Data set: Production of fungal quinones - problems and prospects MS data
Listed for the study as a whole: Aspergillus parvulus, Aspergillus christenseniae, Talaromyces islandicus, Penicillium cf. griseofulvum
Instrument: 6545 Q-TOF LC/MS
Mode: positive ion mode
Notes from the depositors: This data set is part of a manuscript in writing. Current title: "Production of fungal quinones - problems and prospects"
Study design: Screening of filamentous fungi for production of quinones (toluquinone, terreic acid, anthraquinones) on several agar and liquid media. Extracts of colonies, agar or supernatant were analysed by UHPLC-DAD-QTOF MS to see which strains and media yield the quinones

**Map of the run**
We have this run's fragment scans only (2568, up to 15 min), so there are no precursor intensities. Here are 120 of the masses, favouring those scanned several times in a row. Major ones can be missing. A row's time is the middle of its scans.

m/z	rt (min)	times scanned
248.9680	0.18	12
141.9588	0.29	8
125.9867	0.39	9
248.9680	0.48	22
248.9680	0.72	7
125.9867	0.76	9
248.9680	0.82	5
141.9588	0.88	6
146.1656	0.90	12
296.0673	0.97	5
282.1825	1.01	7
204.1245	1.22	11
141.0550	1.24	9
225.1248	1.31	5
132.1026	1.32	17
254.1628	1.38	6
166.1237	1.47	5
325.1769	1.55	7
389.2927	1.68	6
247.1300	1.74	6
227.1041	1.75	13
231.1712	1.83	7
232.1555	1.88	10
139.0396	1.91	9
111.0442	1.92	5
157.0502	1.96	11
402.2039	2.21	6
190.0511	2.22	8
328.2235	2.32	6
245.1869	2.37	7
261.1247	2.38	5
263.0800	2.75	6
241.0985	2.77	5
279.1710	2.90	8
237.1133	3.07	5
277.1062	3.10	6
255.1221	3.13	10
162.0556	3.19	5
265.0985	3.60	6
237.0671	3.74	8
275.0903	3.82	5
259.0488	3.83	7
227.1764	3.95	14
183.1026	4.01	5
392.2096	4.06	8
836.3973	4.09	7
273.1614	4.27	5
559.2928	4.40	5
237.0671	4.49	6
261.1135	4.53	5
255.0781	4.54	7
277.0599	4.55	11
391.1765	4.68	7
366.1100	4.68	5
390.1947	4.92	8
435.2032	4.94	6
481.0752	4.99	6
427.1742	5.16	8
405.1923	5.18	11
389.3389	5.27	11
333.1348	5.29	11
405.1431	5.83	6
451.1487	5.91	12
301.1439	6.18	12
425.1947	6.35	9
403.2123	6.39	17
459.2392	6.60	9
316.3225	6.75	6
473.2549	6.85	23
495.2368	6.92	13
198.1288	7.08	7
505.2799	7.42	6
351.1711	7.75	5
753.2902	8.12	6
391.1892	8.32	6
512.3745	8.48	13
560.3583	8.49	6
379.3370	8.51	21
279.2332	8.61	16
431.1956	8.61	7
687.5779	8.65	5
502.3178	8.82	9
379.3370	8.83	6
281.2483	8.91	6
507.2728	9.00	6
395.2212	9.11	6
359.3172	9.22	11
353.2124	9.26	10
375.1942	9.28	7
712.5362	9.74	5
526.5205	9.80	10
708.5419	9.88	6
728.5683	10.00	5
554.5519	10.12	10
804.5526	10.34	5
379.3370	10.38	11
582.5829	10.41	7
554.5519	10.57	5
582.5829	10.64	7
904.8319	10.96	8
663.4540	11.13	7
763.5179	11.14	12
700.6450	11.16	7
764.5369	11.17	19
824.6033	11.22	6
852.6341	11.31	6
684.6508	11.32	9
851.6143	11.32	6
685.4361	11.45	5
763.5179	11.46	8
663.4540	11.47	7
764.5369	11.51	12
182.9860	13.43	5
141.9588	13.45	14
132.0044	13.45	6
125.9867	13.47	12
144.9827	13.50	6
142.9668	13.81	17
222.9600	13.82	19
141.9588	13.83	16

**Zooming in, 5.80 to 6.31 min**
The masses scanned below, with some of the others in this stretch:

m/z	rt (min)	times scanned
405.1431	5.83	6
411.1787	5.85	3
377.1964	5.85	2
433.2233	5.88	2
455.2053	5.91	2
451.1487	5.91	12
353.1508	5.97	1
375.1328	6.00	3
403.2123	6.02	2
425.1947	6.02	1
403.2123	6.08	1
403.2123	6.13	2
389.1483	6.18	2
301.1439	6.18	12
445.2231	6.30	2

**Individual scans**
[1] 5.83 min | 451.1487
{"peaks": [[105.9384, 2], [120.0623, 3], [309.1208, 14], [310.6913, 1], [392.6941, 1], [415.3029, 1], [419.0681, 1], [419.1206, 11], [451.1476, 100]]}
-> Tentative composition C22H24N2NaO7+. (p = 0.77).
Fragment ions:
451.1476: C22H24N2NaO7+ precursor
419.1206: C21H20N2NaO6+ (loss of CH4O)

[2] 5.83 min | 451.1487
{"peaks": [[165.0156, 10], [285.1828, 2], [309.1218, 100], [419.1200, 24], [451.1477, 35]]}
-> Tentative composition C22H24N2NaO7+. (p = 0.77).
Fragment ions:
451.1477: C22H24N2NaO7+ precursor
419.1200: C21H20N2NaO6+ (loss of CH4O)
165.0156: C6H6NaO4+

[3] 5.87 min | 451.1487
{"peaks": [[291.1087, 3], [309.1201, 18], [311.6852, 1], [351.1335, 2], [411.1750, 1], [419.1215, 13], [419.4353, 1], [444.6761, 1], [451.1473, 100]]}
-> Tentative composition C22H24N2NaO7+. (p = 0.77).
Fragment ions:
451.1473: C22H24N2NaO7+ precursor
419.1215: C21H20N2NaO6+ (loss of CH4O)
351.1335: C20H19N2O4+
291.1087: C16H16N2NaO2+

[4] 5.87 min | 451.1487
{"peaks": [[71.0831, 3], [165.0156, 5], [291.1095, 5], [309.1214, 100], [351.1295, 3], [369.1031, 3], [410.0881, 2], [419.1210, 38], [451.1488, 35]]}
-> Tentative composition C22H24N2NaO7+. (p = 0.77).
Fragment ions:
451.1488: C22H24N2NaO7+ precursor
419.1210: C21H20N2NaO6+ (loss of CH4O)
291.1095: C16H16N2NaO2+
165.0156: C6H6NaO4+

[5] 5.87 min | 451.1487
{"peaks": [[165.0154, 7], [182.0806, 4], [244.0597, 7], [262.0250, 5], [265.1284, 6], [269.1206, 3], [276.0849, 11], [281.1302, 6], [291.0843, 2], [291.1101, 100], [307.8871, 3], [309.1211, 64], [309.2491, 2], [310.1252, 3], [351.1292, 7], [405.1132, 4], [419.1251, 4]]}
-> Likely formula C22H24N2O7 ([M+Na]+, ion C22H24N2NaO7+). (p = 0.77).
Fragment ions:
351.1292: C18H20N2NaO4+
244.0597: C13H10NO4+
182.0806: C9H12NO3+
165.0154: C6H6NaO4+

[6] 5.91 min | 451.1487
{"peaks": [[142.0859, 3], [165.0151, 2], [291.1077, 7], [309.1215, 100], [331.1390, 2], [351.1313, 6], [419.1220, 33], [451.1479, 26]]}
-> Tentative composition C22H24N2NaO7+. (p = 0.77).
Fragment ions:
451.1479: C22H24N2NaO7+ precursor
419.1220: C21H20N2NaO6+ (loss of CH4O)
291.1077: C16H16N2NaO2+

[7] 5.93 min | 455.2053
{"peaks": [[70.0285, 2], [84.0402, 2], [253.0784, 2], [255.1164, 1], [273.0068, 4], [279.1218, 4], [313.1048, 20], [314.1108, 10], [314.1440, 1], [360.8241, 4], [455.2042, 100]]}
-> Likely formula C24H32O7 ([M+Na]+, ion C24H32NaO7+). Another ion of the same compound would help confirm this. (p = 0.76).
Fragment ions:
455.2042: C24H32NaO7+ precursor
314.1108: C16H19NaO5+•
279.1218: C15H19O5+

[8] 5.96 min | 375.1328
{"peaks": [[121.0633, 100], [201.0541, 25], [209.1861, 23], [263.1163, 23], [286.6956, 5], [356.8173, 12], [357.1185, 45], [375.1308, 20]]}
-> Likely formula C20H20N2O4 ([M+Na]+, ion C20H20N2NaO4+). Another ion of the same compound would help confirm this. (p = 0.89).
Fragment ions:
375.1308: C20H20N2NaO4+ precursor
357.1185: C20H18N2NaO3+ (loss of H2O)
201.0541: C12H9O3+
121.0633: C8H9O+

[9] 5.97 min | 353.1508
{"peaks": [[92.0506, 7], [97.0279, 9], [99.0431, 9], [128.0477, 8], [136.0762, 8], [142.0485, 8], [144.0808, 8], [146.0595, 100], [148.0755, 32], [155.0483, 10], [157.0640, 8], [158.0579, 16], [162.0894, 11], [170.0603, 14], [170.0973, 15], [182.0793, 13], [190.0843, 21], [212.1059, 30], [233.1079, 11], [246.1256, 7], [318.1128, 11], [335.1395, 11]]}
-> Comes out with scan 8, and the two masses fit one molecule, C20H20N2O4, as [M+Na]+ there and [M+H]+ here. The ion is then C20H21N2O4+.
Fragment ions:
335.1395: C20H19N2O3+ (loss of H2O)
318.1128: C20H16NO3+ (loss of H2O + NH3)
246.1256: C18H16N+
233.1079: C16H13N2+
212.1059: C14H14NO+
190.0843: C11H12NO2+
182.0793: C9H12NO3+
170.0603: C11H8NO+
157.0640: C11H9O+
155.0483: C11H7O+
148.0755: C9H10NO+
146.0595: C9H8NO+
144.0808: C10H10N+
142.0485: C6H8NO3+
136.0762: C8H10NO+
99.0431: C5H7O2+
97.0279: C5H5O2+

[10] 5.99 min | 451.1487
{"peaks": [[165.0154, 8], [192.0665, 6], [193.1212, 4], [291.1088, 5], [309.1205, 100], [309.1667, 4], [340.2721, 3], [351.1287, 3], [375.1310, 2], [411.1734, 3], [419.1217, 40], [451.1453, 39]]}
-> Tentative composition C22H24N2NaO7+. (p = 0.77).
Fragment ions:
451.1453: C22H24N2NaO7+ precursor
419.1217: C21H20N2NaO6+ (loss of CH4O)
291.1088: C16H16N2NaO2+
165.0154: C6H6NaO4+

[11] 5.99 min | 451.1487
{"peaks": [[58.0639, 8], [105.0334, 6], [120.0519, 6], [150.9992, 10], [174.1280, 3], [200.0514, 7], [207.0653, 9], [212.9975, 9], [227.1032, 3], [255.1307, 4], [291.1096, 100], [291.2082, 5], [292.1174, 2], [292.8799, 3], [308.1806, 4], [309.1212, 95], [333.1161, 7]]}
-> Likely formula C22H24N2O7 ([M+Na]+, ion C22H24N2NaO7+). (p = 0.75).
Fragment ions:
291.1096: C16H16N2NaO2+
207.0653: C11H11O4+
200.0514: C6H11NNaO5+
105.0334: C7H5O+
58.0639: C3H8N+

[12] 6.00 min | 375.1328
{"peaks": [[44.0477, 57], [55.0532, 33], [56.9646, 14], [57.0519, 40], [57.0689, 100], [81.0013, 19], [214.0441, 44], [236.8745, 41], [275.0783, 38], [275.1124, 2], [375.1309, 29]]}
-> Tentative composition C20H20N2NaO4+. Another ion of the same compound would help confirm this. Some main peaks are unassigned, so the spectrum may be mixed.

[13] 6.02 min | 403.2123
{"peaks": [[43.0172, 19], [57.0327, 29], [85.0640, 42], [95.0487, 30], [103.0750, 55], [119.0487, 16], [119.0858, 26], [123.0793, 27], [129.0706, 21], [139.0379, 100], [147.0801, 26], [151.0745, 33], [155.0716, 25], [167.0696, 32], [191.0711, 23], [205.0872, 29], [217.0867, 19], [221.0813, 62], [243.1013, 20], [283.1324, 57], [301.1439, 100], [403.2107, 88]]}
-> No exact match. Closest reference: 7-desmethylcitreoviridin, COc1cc(=O)oc(C=CC=CC=CC=CC2(C)OC(C)C(C)(O)C2O)c1C ([M+H]+ 389.1959), shifted by +14.0157 (+CH2). So [M+H]+ of C23H30O6. Probably one more CH2 (methylated form or homolog); the site is not known. The link is tentative.
Fragment ions:
403.2107: C23H31O6+ precursor
301.1439: C18H21O4+
283.1324: C18H19O3+
243.1013: C15H15O3+
221.0813: C12H13O4+
217.0867: C13H13O3+
191.0711: C11H11O3+
167.0696: C9H11O3+
151.0745: C9H11O2+
147.0801: C10H11O+
139.0379: C7H7O3+
129.0706: C10H9+
123.0793: C8H11O+
119.0858: C9H11+
103.0750: C5H11O2+
95.0487: C6H7O+
85.0640: C5H9O+
57.0327: C3H5O+
43.0172: C2H3O+

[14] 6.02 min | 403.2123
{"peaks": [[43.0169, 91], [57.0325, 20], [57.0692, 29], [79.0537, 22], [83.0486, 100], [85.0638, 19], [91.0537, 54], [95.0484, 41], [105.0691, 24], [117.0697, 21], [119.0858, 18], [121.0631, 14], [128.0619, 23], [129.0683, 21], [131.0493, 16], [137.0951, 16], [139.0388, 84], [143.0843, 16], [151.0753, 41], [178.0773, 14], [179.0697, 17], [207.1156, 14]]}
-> Likely formula C23H30O6 ([M+H]+, ion C23H31O6+). (p = 0.96).
Fragment ions:
207.1156: C16H15+
179.0697: C10H11O3+
178.0773: C14H10+•
151.0753: C9H11O2+
143.0843: C11H11+
139.0388: C7H7O3+
137.0951: C9H13O+
131.0493: C9H7O+
129.0683: C10H9+
128.0619: C10H8+•
119.0858: C9H11+
117.0697: C9H9+
105.0691: C8H9+
95.0484: C6H7O+
91.0537: C7H7+
85.0638: C5H9O+
83.0486: C5H7O+
79.0537: C6H7+
57.0692: C4H9+
57.0325: C3H5O+
43.0169: C2H3O+
Chance of each structure for C23H30O6 [M+H]+:
Citreoviridin, COc1cc(=O)oc(C=CC=CC=CC(C)=CC2(C)OC(C)C(C)(O)C2O)c1C (15%)
Citreoviridin 1b, COc1cc(C=CC=CC=CC(C)=CC2(C)OC(C)C(C)(O)C2O)oc(=O)c1C (11%)
COc1cc(=O)oc(C2(C)OC2C(C)=CC(C)=CC2(C)OC(C)C3(C)OC23)c1C (6%)
none of these (68%)

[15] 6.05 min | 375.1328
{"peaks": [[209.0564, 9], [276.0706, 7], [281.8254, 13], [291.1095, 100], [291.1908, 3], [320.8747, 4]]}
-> Likely formula C20H20N2O4 ([M+Na]+, ion C20H20N2NaO4+). Another ion of the same compound would help confirm this. (p = 0.88).
Fragment ions:
291.1095: C16H16N2NaO2+ (loss of C4H4O2)

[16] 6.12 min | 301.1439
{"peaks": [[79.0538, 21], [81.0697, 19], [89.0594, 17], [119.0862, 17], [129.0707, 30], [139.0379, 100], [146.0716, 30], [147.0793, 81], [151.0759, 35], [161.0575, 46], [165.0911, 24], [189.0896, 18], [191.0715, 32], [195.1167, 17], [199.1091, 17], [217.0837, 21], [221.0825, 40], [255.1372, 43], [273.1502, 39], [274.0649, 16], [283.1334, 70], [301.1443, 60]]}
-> Tentative composition C18H21O4+. Possibly formed in the source. (p = 0.81).
Fragment ions:
301.1443: C18H21O4+ precursor
283.1334: C18H19O3+ (loss of H2O)
255.1372: C17H19O2+ (loss of CH2O2)
217.0837: C13H13O3+ (loss of C5H8O)
195.1167: C15H15+
189.0896: C12H13O2+
165.0911: C10H13O2+
151.0759: C9H11O2+
147.0793: C10H11O+
146.0716: C10H10O+•
139.0379: C7H7O3+
119.0862: C9H11+
81.0697: C6H9+
79.0538: C6H7+

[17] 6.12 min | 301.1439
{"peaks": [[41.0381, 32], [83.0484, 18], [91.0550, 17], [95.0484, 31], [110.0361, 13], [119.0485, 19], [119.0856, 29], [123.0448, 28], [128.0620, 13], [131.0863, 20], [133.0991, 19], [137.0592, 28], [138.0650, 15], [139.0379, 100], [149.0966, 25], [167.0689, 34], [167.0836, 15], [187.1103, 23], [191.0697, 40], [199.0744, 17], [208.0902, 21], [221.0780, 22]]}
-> The ion is C18H21O4+. A better scan would help confirm this. (p = 0.93).
Fragment ions:
199.0744: C13H11O2+
191.0697: C11H11O3+
187.1103: C13H15O+
167.0689: C9H11O3+
149.0966: C10H13O+
139.0379: C7H7O3+
137.0592: C8H9O2+
131.0863: C10H11+
128.0620: C10H8+•
123.0448: C7H7O2+
119.0856: C9H11+
119.0485: C8H7O+
110.0361: C6H6O2+•
95.0484: C6H7O+
91.0550: C7H7+
83.0484: C5H7O+
41.0381: C3H5+

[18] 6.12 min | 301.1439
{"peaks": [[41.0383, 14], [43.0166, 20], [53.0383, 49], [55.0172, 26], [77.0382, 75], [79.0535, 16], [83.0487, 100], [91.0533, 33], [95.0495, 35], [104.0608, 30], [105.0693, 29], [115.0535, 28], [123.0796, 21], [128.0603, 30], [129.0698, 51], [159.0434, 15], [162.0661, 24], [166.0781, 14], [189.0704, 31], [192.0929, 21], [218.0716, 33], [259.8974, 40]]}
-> The ion is C18H21O4+. A better scan would help confirm this. (p = 0.94).
Fragment ions:
218.0716: C16H10O+•
192.0929: C15H12+•
189.0704: C15H9+
166.0781: C13H10+•
162.0661: C10H10O2+•
159.0434: C10H7O2+
129.0698: C10H9+
123.0796: C8H11O+
115.0535: C9H7+
105.0693: C8H9+
104.0608: C8H8+•
95.0495: C6H7O+
91.0533: C7H7+
83.0487: C5H7O+
79.0535: C6H7+
77.0382: C6H5+
55.0172: C3H3O+
53.0383: C4H5+
43.0166: C2H3O+
41.0383: C3H5+

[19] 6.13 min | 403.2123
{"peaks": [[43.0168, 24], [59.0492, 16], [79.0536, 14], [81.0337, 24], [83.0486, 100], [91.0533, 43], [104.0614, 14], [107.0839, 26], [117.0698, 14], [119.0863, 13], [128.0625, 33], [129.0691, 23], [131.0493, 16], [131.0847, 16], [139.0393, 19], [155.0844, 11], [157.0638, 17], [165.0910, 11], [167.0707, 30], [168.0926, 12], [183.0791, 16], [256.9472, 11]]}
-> [M+H]+ of C23H30O6; probably Citreoviridin, COc1cc(=O)oc(C=CC=CC=CC(C)=CC2(C)OC(C)C(C)(O)C2O)c1C or a near isomer. (p = 0.88).
Fragment ions:
183.0791: C13H11O+
168.0926: C13H12+•
167.0707: C9H11O3+
165.0910: C10H13O2+
157.0638: C11H9O+
155.0844: C12H11+
139.0393: C7H7O3+
131.0847: C10H11+
131.0493: C9H7O+
129.0691: C10H9+
128.0625: C10H8+•
119.0863: C9H11+
117.0698: C9H9+
104.0614: C8H8+•
91.0533: C7H7+
83.0486: C5H7O+
81.0337: C5H5O+
79.0536: C6H7+
59.0492: C3H7O+
43.0168: C2H3O+
Chance of each structure for C23H30O6 [M+H]+:
Citreoviridin, COc1cc(=O)oc(C=CC=CC=CC(C)=CC2(C)OC(C)C(C)(O)C2O)c1C (48%)
Citreoviridin 1b, COc1cc(C=CC=CC=CC(C)=CC2(C)OC(C)C(C)(O)C2O)oc(=O)c1C (23%)
COc1cc(=O)oc(C2(C)OC2C(C)=CC(C)=CC2(C)OC(C)C3(C)OC23)c1C (7%)
none of these (22%)

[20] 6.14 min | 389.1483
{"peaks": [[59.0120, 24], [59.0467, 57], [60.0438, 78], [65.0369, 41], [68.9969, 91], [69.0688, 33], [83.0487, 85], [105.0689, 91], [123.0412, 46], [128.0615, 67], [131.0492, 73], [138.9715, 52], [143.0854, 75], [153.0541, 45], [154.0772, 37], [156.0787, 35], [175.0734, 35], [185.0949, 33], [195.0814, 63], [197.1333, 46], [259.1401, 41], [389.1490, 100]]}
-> The ion is C21H22N2NaO4+. Another ion of the same compound would help confirm this. (p = 0.96).
Fragment ions:
389.1490: C21H22N2NaO4+ precursor
197.1333: C15H17+
185.0949: C13H13O+
175.0734: C9H12NaO2+
156.0787: C9H11NNa+
154.0772: C12H10+•
153.0541: C8H9O3+
143.0854: C11H11+
131.0492: C9H7O+
128.0615: C10H8+•
123.0412: C5H8NaO2+
105.0689: C8H9+
83.0487: C5H7O+
69.0688: C5H9+
68.9969: C3HO2+
60.0438: C2H6NO+
59.0120: C2H3O2+

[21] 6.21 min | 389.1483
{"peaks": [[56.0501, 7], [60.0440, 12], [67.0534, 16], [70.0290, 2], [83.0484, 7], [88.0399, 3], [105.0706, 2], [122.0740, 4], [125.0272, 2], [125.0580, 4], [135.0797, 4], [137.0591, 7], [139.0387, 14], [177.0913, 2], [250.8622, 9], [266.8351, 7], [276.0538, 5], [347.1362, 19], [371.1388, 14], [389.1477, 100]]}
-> Tentative composition C21H22N2NaO4+. Another ion of the same compound would help confirm this. (p = 0.62).
Fragment ions:
389.1477: C21H22N2NaO4+ precursor
347.1362: C19H20N2NaO3+ (loss of C2H2O)
177.0913: C11H13O2+
139.0387: C7H7O3+
137.0591: C8H9O2+
135.0797: C9H11O+
125.0580: C5H10NaO2+
105.0706: C8H9+
88.0399: C3H6NO2+
83.0484: C5H7O+
70.0290: C3H4NO+
67.0534: C5H7+
60.0440: C2H6NO+
56.0501: C3H6N+

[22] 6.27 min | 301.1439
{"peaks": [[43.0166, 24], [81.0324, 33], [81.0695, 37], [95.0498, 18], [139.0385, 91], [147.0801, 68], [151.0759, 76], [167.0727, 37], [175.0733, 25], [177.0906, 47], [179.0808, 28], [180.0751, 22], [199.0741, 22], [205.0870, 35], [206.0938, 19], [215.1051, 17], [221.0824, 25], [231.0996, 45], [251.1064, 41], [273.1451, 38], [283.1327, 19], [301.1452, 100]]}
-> Possibly a dimer of the ion at 151.0759. Precursor loses CO to 273.1451. Small ions: 151.0759 C9H11O2+, 95.0498 C6H7O+, 81.0695 C6H9+, 43.0166 C2H3O+.

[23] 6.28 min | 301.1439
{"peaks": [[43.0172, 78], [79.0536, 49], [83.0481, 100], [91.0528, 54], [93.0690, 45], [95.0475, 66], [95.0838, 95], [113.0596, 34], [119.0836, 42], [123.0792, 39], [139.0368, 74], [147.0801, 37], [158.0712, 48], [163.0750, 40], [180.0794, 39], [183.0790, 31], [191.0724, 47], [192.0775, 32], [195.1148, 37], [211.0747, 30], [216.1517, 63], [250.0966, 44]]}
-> The ion is C18H21O4+. A better scan would help confirm this. (p = 0.93).
Fragment ions:
250.0966: C17H14O2+•
216.1517: C15H20O+•
211.0747: C14H11O2+ (loss of C4H10O2)
195.1148: C15H15+
192.0775: C11H12O3+•
183.0790: C13H11O+
163.0750: C10H11O2+
158.0712: C11H10O+•
147.0801: C10H11O+
123.0792: C8H11O+
113.0596: C6H9O2+
93.0690: C7H9+
91.0528: C7H7+
83.0481: C5H7O+
79.0536: C6H7+
43.0172: C2H3O+

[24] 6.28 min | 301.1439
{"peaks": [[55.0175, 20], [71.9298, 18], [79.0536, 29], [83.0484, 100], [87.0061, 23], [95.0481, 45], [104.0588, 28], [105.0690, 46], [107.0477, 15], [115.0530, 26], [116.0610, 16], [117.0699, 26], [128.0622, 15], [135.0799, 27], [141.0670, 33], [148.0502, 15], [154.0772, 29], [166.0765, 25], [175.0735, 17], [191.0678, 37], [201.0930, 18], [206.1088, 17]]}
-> Tentative composition C18H21O4+. Possibly formed in the source. (p = 0.53).
Fragment ions:
206.1088: C16H14+•
175.0735: C11H11O2+
166.0765: C13H10+•
154.0772: C12H10+•
148.0502: C9H8O2+•
135.0799: C9H11O+
128.0622: C10H8+•
117.0699: C9H9+
116.0610: C9H8+•
115.0530: C9H7+
107.0477: C7H7O+
105.0690: C8H9+
95.0481: C6H7O+
83.0484: C5H7O+
79.0536: C6H7+
55.0175: C3H3O+

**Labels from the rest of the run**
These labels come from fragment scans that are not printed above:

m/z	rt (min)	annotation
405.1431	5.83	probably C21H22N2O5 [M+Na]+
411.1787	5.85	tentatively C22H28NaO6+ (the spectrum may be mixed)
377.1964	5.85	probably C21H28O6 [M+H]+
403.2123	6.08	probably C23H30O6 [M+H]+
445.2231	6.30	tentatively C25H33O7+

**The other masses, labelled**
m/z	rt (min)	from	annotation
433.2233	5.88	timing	probably [M+H]+ of the molecule that gives 455.2053 (C24H32O7)
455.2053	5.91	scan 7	probably C24H32O7 [M+Na]+
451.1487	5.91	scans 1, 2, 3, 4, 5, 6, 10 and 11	probably C22H24N2O7 [M+Na]+
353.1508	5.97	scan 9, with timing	probably [M+H]+ of the molecule that gives 375.1328 (C20H20N2O4)
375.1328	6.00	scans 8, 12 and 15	probably C20H20N2O4 [M+Na]+
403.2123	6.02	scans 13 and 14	probably C23H30O6 [M+H]+
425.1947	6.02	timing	probably [M+Na]+ of the molecule that gives 403.2123 (C23H30O6)
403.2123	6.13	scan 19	likely Citreoviridin or an isomer, C23H30O6 [M+H]+
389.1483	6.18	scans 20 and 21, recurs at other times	probably C21H22N2NaO4+ (perhaps background, or a peak's tail)
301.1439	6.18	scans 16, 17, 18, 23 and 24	tentatively C18H21O4+

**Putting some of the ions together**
- At 5.91 min, 2 masses probably come from one molecule, C24H32O7: 455.2053 [M+Na]+ and 433.2233 [M+H]+.
- At 6.00 min, 2 masses probably come from one molecule, C20H20N2O4: 375.1328 [M+Na]+ and 353.1508 [M+H]+.
- At 6.02 min, 2 masses probably come from one molecule, C23H30O6: 403.2123 [M+H]+ and 425.1947 [M+Na]+.